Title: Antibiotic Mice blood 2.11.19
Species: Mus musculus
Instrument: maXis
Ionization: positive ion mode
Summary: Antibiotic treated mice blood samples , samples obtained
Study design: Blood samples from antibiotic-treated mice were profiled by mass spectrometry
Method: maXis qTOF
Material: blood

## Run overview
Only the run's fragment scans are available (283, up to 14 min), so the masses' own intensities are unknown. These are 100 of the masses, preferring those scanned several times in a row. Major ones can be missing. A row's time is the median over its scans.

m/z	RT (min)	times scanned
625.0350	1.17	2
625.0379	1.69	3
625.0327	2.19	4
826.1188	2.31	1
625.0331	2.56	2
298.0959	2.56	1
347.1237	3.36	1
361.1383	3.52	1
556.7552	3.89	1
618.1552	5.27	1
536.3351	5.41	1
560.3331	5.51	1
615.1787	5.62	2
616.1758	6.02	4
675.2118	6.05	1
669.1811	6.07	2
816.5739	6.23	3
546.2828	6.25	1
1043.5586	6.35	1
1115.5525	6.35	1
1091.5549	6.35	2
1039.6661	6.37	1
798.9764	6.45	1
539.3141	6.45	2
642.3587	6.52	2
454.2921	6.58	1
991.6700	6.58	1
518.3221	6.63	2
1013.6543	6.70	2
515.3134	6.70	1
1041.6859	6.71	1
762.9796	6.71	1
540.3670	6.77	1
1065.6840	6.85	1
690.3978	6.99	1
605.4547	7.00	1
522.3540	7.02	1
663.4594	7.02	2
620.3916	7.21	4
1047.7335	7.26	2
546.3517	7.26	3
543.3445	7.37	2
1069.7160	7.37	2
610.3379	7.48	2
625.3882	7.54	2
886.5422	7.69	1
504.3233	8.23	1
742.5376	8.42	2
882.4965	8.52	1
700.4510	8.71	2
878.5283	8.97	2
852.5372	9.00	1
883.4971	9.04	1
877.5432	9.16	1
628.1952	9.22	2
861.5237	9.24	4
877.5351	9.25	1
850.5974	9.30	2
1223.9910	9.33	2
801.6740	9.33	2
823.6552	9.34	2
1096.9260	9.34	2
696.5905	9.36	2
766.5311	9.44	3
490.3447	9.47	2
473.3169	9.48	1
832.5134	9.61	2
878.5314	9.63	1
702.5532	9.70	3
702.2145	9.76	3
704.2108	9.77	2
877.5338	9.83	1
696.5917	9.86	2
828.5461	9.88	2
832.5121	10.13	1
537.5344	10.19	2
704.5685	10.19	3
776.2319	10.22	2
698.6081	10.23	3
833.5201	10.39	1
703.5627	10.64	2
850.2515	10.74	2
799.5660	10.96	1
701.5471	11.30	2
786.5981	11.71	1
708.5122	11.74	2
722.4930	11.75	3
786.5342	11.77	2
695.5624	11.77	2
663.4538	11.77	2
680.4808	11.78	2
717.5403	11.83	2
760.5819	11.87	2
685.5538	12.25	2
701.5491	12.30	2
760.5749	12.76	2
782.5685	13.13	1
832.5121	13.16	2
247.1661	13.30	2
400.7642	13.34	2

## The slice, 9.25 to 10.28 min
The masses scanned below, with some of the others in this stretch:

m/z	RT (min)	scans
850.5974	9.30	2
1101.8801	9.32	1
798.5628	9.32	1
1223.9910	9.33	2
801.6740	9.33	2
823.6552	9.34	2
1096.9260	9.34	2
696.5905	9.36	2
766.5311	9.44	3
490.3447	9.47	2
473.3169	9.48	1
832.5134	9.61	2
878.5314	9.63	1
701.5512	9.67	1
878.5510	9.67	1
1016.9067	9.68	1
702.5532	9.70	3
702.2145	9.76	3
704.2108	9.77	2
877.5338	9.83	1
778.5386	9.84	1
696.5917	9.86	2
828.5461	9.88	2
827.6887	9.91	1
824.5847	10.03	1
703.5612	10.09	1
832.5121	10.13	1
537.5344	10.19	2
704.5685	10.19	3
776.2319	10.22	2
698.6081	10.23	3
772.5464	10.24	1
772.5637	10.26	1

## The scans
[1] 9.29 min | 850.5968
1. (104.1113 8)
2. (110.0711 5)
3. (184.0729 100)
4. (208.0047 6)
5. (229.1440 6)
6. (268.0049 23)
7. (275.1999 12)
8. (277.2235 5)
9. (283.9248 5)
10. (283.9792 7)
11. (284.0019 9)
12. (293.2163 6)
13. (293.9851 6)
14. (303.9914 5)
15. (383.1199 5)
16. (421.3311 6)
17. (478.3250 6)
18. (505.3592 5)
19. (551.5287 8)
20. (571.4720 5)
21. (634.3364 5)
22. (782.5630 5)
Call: Probably PC 40:6;O, C48H84NO9P, as [M+H]+. Estimated probability 0.76.
Peak formulas, by exact mass: 229.1440 C12H21O4+; 275.1999 C18H27O2+; 421.3311 C26H45O4+; 478.3250 C24H49NO6P+; 571.4720 C37H63O4+; 782.5630 C44H81NO8P+ loss of C4H4O

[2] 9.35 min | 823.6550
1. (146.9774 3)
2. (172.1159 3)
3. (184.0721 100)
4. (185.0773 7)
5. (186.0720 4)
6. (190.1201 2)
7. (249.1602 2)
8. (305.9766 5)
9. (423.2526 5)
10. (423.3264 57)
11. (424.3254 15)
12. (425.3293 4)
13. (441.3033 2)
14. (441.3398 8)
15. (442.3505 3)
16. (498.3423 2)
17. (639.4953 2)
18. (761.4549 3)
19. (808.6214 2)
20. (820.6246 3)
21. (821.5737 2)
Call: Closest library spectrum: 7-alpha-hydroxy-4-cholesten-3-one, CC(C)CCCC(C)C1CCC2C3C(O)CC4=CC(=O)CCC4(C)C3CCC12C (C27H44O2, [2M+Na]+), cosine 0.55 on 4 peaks; too weak to name it. Formula: undetermined.

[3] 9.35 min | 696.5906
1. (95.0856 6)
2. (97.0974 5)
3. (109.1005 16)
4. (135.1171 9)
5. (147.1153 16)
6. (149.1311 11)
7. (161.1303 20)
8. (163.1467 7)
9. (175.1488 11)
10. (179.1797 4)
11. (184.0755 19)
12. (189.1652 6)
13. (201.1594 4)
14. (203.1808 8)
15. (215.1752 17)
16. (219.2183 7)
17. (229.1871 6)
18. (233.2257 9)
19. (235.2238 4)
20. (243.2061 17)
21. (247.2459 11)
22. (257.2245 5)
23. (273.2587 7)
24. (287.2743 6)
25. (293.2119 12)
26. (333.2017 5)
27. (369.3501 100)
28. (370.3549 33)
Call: Ion formula probably C45H78NO4+. Estimated probability 0.53.
Peak formulas, by exact mass: 95.0856 C7H11+; 109.1005 C8H13+; 135.1171 C10H15+; 147.1153 C11H15+; 149.1311 C11H17+; 163.1467 C12H19+; 175.1488 C13H19+; 179.1797 C13H23+; 233.2257 C17H29+; 257.2245 C19H29+; 273.2587 C20H33+; 287.2743 C21H35+; 293.2119 C18H29O3+; 369.3501 C27H45+

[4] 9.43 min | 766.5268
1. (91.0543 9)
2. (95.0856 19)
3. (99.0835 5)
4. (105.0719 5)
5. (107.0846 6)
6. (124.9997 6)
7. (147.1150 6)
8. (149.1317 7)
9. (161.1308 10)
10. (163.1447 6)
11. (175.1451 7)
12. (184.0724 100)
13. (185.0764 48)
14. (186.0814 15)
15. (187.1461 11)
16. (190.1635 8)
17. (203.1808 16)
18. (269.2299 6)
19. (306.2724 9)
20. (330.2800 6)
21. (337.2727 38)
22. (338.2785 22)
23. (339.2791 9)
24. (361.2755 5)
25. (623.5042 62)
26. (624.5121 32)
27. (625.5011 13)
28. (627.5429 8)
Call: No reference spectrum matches. Formula: undetermined. By mass alone: 95.0856 C7H11+, 91.0543 C7H7+.

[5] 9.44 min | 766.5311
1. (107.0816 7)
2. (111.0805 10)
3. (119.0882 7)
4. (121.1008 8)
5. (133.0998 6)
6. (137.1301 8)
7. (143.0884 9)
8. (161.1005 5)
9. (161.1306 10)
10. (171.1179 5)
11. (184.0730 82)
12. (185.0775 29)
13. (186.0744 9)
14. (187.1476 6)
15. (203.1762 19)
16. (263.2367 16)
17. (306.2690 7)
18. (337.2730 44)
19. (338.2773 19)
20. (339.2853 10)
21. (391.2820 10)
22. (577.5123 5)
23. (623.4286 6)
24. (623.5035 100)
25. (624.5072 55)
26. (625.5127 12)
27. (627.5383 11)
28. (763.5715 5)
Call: Ion formula probably C43H77NO8P+. Estimated probability 0.66.
Peak formulas, by exact mass: 111.0805 C7H11O+; 121.1008 C9H13+; 133.0998 C10H13+; 186.0744 C8H12NO4+; 187.1476 C14H19+; 263.2367 C18H31O+; 337.2730 C21H37O3+; 391.2820 C24H39O4+; 624.5072 C37H71NO4P+ loss of C6H6O4; 627.5383 C41H71O4+ loss of C2H6NO4P

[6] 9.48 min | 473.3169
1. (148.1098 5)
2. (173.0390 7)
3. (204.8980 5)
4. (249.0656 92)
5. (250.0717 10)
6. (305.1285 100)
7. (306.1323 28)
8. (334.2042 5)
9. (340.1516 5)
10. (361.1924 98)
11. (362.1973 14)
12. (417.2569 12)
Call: Likely formula C29H45O3P ([M+H]+, ion C29H46O3P+). Estimated probability 0.93. Likely class: Benzene and substituted derivatives.
Peak formulas, by exact mass: 249.0656 C13H14O3P+; 305.1285 C17H22O3P+ loss of C12H24; 361.1924 C21H30O3P+ loss of C8H16; 417.2569 C25H38O3P+ loss of C4H8
Ranked candidates for C29H45O3P [M+H]+: CC(C)(C)c1ccc(OP(C)(=O)Oc2ccc(C(C)(C)C)cc2C(C)(C)C)c(C(C)(C)C)c1 0.25; bis(2,4-ditert-butylphenyl) methyl phosphite, COP(Oc1ccc(C(C)(C)C)cc1C(C)(C)C)Oc1ccc(C(C)(C)C)cc1C(C)(C)C 0.14; Cc1cc(C(C)(C)C)c(OP(O)Oc2ccc(C(C)(C)C)cc2C(C)(C)C)c(C(C)(C)C)c1 0.11; other 0.50

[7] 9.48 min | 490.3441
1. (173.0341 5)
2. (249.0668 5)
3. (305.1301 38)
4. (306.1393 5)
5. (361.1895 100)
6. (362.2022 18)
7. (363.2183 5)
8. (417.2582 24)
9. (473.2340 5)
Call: Appears at about the same time as scan 6, and the two masses fit one molecule, C29H45O3P, as [M+H]+ there and [M+NH4]+ here. That would make the ion C29H49NO3P+.
Peak formulas, by exact mass: 249.0668 C13H14O3P+; 305.1301 C17H22O3P+ loss of C12H27N; 361.1895 C21H30O3P+ loss of C8H19N
Ranked candidates for C29H45O3P [M+NH4]+: CC(C)(C)c1ccc(OP(C)(=O)Oc2ccc(C(C)(C)C)cc2C(C)(C)C)c(C(C)(C)C)c1 0.24; bis(2,4-ditert-butylphenyl) methyl phosphite, COP(Oc1ccc(C(C)(C)C)cc1C(C)(C)C)Oc1ccc(C(C)(C)C)cc1C(C)(C)C 0.07; other 0.69

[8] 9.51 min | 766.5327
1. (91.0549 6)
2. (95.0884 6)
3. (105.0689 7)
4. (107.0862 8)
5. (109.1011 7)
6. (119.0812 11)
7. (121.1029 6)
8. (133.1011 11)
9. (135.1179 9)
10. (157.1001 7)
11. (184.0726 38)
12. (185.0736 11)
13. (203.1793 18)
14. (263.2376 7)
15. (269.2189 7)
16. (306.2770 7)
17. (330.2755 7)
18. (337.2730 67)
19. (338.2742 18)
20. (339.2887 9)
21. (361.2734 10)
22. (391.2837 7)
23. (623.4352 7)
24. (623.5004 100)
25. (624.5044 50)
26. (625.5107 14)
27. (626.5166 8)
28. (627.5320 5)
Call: Ion formula probably C43H77NO8P+. Estimated probability 0.89. Likely class: Glycerophospholipids.
Peak formulas, by exact mass: 91.0549 C7H7+; 105.0689 C8H9+; 107.0862 C8H11+; 109.1011 C8H13+; 133.1011 C10H13+; 135.1179 C10H15+; 157.1001 C12H13+; 203.1793 C15H23+; 263.2376 C18H31O+; 306.2770 C20H36NO+; 337.2730 C21H37O3+; 339.2887 C21H39O3+; 361.2734 C23H37O3+; 391.2837 C24H39O4+; 627.5320 C41H71O4+ loss of C2H6NO4P

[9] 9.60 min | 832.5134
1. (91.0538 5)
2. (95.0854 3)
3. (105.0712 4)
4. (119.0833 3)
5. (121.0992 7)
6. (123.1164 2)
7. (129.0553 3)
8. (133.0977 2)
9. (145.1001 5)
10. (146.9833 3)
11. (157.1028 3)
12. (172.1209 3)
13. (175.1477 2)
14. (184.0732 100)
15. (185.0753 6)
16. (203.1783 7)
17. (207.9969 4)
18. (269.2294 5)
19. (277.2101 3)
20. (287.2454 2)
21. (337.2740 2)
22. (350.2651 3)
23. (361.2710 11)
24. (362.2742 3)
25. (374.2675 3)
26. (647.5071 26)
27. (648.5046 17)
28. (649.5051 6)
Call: Likely formula C46H74NO10P ([M+H]+, ion C46H75NO10P+). Estimated probability 0.96. Likely class: Glycerophospholipids.
Peak formulas, by exact mass: 91.0538 C7H7+; 145.1001 C11H13+; 203.1783 C15H23+; 361.2710 C23H37O3+

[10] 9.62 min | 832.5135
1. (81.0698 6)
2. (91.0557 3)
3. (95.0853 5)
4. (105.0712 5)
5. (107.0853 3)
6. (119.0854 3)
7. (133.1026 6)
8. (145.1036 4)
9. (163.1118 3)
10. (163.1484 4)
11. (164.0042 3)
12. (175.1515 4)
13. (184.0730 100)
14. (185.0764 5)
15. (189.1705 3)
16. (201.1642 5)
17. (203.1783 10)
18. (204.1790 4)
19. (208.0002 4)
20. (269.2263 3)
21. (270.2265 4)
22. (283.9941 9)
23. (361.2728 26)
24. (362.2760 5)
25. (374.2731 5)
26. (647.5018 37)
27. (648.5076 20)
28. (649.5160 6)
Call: PS 40:8, C46H74NO10P, [M+H]+; phosphatidylserine by its class-specific fragments.
Peak formulas, by exact mass: 81.0698 C6H9+; 95.0853 C7H11+; 201.1642 C15H21+; 203.1783 C15H23+; 208.0002 C5H7NO6P+; 283.9941 C10H7NO7P+; 361.2728 C23H37O3+; 649.5160 C43H69O4+ loss of C3H6NO6P

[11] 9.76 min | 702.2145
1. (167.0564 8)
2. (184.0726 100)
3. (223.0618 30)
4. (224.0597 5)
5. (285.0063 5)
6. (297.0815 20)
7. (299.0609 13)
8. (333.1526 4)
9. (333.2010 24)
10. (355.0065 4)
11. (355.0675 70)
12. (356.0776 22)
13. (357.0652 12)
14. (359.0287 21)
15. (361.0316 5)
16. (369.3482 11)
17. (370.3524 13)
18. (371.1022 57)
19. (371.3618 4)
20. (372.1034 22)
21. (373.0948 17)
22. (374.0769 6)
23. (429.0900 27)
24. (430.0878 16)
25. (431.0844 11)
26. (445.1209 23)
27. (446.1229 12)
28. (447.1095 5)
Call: Likely siloxane background ion. This scan alone may not settle the call. Estimated probability 0.93.

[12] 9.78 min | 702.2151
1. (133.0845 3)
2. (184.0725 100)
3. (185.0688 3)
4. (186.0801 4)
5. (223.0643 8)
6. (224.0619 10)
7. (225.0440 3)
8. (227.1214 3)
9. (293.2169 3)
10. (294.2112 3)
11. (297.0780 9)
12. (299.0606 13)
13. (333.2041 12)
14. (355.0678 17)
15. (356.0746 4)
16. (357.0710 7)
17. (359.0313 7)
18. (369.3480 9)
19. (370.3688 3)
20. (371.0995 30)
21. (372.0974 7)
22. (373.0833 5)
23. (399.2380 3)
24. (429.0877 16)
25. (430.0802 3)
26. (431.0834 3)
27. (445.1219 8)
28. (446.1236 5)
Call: Likely siloxane background ion. This scan alone may not settle the call. Estimated probability 0.93.

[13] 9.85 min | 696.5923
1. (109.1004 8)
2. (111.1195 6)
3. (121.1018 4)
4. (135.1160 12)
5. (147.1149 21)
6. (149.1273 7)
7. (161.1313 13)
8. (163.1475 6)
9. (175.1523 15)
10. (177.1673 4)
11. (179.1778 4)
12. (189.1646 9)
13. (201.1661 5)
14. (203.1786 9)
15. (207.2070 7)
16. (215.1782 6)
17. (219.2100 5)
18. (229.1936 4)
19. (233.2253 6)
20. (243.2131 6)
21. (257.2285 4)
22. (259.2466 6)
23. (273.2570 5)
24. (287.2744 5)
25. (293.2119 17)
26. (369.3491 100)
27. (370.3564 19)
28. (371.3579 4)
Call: Probably CE 18:3;O2, C45H74O4, as [M+NH4]+. Estimated probability 0.76.
Peak formulas, by exact mass: 109.1004 C8H13+; 121.1018 C9H13+; 135.1160 C10H15+; 161.1313 C12H17+; 163.1475 C12H19+; 189.1646 C14H21+; 203.1786 C15H23+; 215.1782 C16H23+; 219.2100 C16H27+; 229.1936 C17H25+; 233.2253 C17H29+; 273.2570 C20H33+; 287.2744 C21H35+; 293.2119 C18H29O3+; 369.3491 C27H45+

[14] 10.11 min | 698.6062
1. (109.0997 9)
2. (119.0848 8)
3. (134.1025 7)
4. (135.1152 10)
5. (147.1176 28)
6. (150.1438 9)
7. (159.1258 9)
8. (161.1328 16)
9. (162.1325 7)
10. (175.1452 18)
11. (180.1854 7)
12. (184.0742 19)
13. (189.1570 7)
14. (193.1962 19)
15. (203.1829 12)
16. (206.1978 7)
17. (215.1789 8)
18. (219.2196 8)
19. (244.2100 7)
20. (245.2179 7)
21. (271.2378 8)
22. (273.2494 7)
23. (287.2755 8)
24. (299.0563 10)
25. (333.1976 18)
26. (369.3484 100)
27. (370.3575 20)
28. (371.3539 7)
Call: A weak lead: CE 18:2;O2, C45H76O4, [M+NH4]+. Estimated probability 0.62.
Peak formulas, by exact mass: 109.0997 C8H13+; 119.0848 C9H11+; 135.1152 C10H15+; 147.1176 C11H15+; 161.1328 C12H17+; 193.1962 C14H25+; 215.1789 C16H23+; 369.3484 C27H45+

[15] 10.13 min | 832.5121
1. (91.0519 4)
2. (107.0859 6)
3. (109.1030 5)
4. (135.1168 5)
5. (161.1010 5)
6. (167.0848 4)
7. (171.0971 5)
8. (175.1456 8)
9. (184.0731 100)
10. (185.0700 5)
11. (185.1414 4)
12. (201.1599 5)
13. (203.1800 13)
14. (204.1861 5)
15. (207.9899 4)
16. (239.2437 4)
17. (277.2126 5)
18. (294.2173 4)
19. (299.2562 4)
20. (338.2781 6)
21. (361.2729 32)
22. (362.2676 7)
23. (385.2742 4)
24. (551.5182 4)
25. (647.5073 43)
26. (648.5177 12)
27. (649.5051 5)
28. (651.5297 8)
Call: PS 40:8, C46H74NO10P, [M+H]+; phosphatidylserine by its class-specific fragments.
Peak formulas, by exact mass: 107.0859 C8H11+; 135.1168 C10H15+; 203.1800 C15H23+; 338.2781 C17H41NO3P+; 361.2729 C23H37O3+; 362.2676 C22H36NO3+; 551.5182 C39H67O+; 648.5177 C39H70NO6+ loss of C7H5O4P

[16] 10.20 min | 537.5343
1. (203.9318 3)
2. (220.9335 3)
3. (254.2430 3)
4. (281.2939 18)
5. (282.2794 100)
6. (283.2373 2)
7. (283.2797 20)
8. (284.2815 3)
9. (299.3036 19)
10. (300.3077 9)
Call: [M+H]+ of C34H68N2O2; a weak lead is N-[2-(hexadecanoylamino)ethyl]hexadecanamide, CCCCCCCCCCCCCCCC(=O)NCCNC(=O)CCCCCCCCCCCCCCC or something close to it. Estimated probability 0.68. Likely class: Fatty Acyls.
Peak formulas, by exact mass: 281.2939 C18H37N2+; 282.2794 C18H36NO+; 299.3036 C18H39N2O+

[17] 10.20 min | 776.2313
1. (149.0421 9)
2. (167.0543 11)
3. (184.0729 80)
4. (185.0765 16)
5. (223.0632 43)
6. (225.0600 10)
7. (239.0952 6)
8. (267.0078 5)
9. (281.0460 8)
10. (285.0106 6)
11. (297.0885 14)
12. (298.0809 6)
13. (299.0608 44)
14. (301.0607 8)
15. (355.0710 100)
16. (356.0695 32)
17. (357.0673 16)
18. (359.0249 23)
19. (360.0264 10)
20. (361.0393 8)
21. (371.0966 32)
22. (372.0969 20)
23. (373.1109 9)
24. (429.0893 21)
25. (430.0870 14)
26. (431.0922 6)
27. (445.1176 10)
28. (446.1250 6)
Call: Likely siloxane background ion. Estimated probability 0.95.

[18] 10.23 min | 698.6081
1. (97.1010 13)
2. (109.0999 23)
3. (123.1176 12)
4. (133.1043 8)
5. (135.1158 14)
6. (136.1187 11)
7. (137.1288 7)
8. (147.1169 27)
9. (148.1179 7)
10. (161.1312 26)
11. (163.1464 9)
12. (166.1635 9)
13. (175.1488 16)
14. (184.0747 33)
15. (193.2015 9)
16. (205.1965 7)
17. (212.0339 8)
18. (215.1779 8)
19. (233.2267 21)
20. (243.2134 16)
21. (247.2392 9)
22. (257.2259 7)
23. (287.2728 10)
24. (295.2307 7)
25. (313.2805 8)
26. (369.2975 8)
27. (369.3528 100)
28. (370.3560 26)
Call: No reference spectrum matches. Candidate ion formulas, none certain: C45H80NO4+ 0.64. Assuming C45H80NO4+: fragments: 369.3528 C27H45+, 369.2975 C22H41O4+, 287.2728 C21H35+, 257.2259 C19H29+, 233.2267 C17H29+, 215.1779 C16H23+, 175.1488 C13H19+, 163.1464 C12H19+, 161.1312 C12H17+, 147.1169 C11H15+, 135.1158 C10H15+, 123.1176 C9H15+, 109.0999 C8H13+, 97.1010 C7H13+.

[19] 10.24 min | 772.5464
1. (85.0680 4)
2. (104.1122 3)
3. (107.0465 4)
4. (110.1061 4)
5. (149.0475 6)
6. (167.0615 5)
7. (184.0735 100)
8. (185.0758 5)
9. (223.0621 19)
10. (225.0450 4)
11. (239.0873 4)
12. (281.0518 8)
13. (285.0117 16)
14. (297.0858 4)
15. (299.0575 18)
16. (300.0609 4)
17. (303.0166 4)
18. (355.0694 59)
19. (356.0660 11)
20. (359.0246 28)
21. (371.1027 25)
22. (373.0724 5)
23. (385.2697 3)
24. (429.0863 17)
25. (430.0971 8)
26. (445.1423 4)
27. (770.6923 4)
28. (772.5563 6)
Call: A weak lead: PC 34:3;O, C42H78NO9P, [M+H]+.

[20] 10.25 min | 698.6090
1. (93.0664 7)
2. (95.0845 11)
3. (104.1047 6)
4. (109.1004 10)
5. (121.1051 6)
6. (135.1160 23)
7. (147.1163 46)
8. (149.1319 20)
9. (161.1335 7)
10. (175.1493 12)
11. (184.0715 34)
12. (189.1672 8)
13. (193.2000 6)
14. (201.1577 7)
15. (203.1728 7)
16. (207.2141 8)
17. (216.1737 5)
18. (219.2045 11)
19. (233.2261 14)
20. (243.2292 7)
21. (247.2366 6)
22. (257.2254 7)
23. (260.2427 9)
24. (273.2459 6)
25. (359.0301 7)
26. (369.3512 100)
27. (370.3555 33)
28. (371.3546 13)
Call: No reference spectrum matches. Formula: undetermined. By mass alone: 149.1319 C11H17+, 147.1163 C11H15+.

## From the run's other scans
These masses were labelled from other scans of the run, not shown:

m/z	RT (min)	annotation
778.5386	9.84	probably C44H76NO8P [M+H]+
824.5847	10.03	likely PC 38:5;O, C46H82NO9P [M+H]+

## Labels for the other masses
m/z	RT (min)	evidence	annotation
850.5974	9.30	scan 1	likely PC 40:6;O, C48H84NO9P [M+H]+
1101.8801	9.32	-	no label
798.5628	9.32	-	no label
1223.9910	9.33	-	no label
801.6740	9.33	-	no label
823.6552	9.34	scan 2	no label
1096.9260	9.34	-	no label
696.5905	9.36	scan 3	tentatively C45H78NO4+
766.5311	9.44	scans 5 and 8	tentatively C43H77NO8P+
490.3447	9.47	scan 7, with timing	probably [M+NH4]+ of the molecule that gives 473.3169 (C29H45O3P)
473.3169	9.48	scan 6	probably C29H45O3P [M+H]+
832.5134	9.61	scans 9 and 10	PS 40:8, C46H74NO10P [M+H]+
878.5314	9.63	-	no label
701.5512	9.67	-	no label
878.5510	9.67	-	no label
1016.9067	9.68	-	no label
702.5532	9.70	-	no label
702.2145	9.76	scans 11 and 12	probably a siloxane background ion
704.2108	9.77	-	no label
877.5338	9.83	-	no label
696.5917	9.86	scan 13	likely CE 18:3;O2, C45H74O4 [M+NH4]+
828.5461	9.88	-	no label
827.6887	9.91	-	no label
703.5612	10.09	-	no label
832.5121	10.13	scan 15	PS 40:8, C46H74NO10P [M+H]+
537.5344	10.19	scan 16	tentatively N-[2-(hexadecanoylamino)ethyl]hexadecanamide or an isomer, C34H68N2O2 [M+H]+, usually a lab contaminant
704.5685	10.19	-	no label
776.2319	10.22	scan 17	probably a siloxane background ion
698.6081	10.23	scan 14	tentatively CE 18:2;O2, C45H76O4 [M+NH4]+
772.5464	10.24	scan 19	tentatively PC 34:3;O, C42H78NO9P [M+H]+
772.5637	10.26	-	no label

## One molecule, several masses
- At 9.48 min, 2 masses probably come from one molecule, C29H45O3P: 473.3169 [M+H]+ and 490.3447 [M+NH4]+.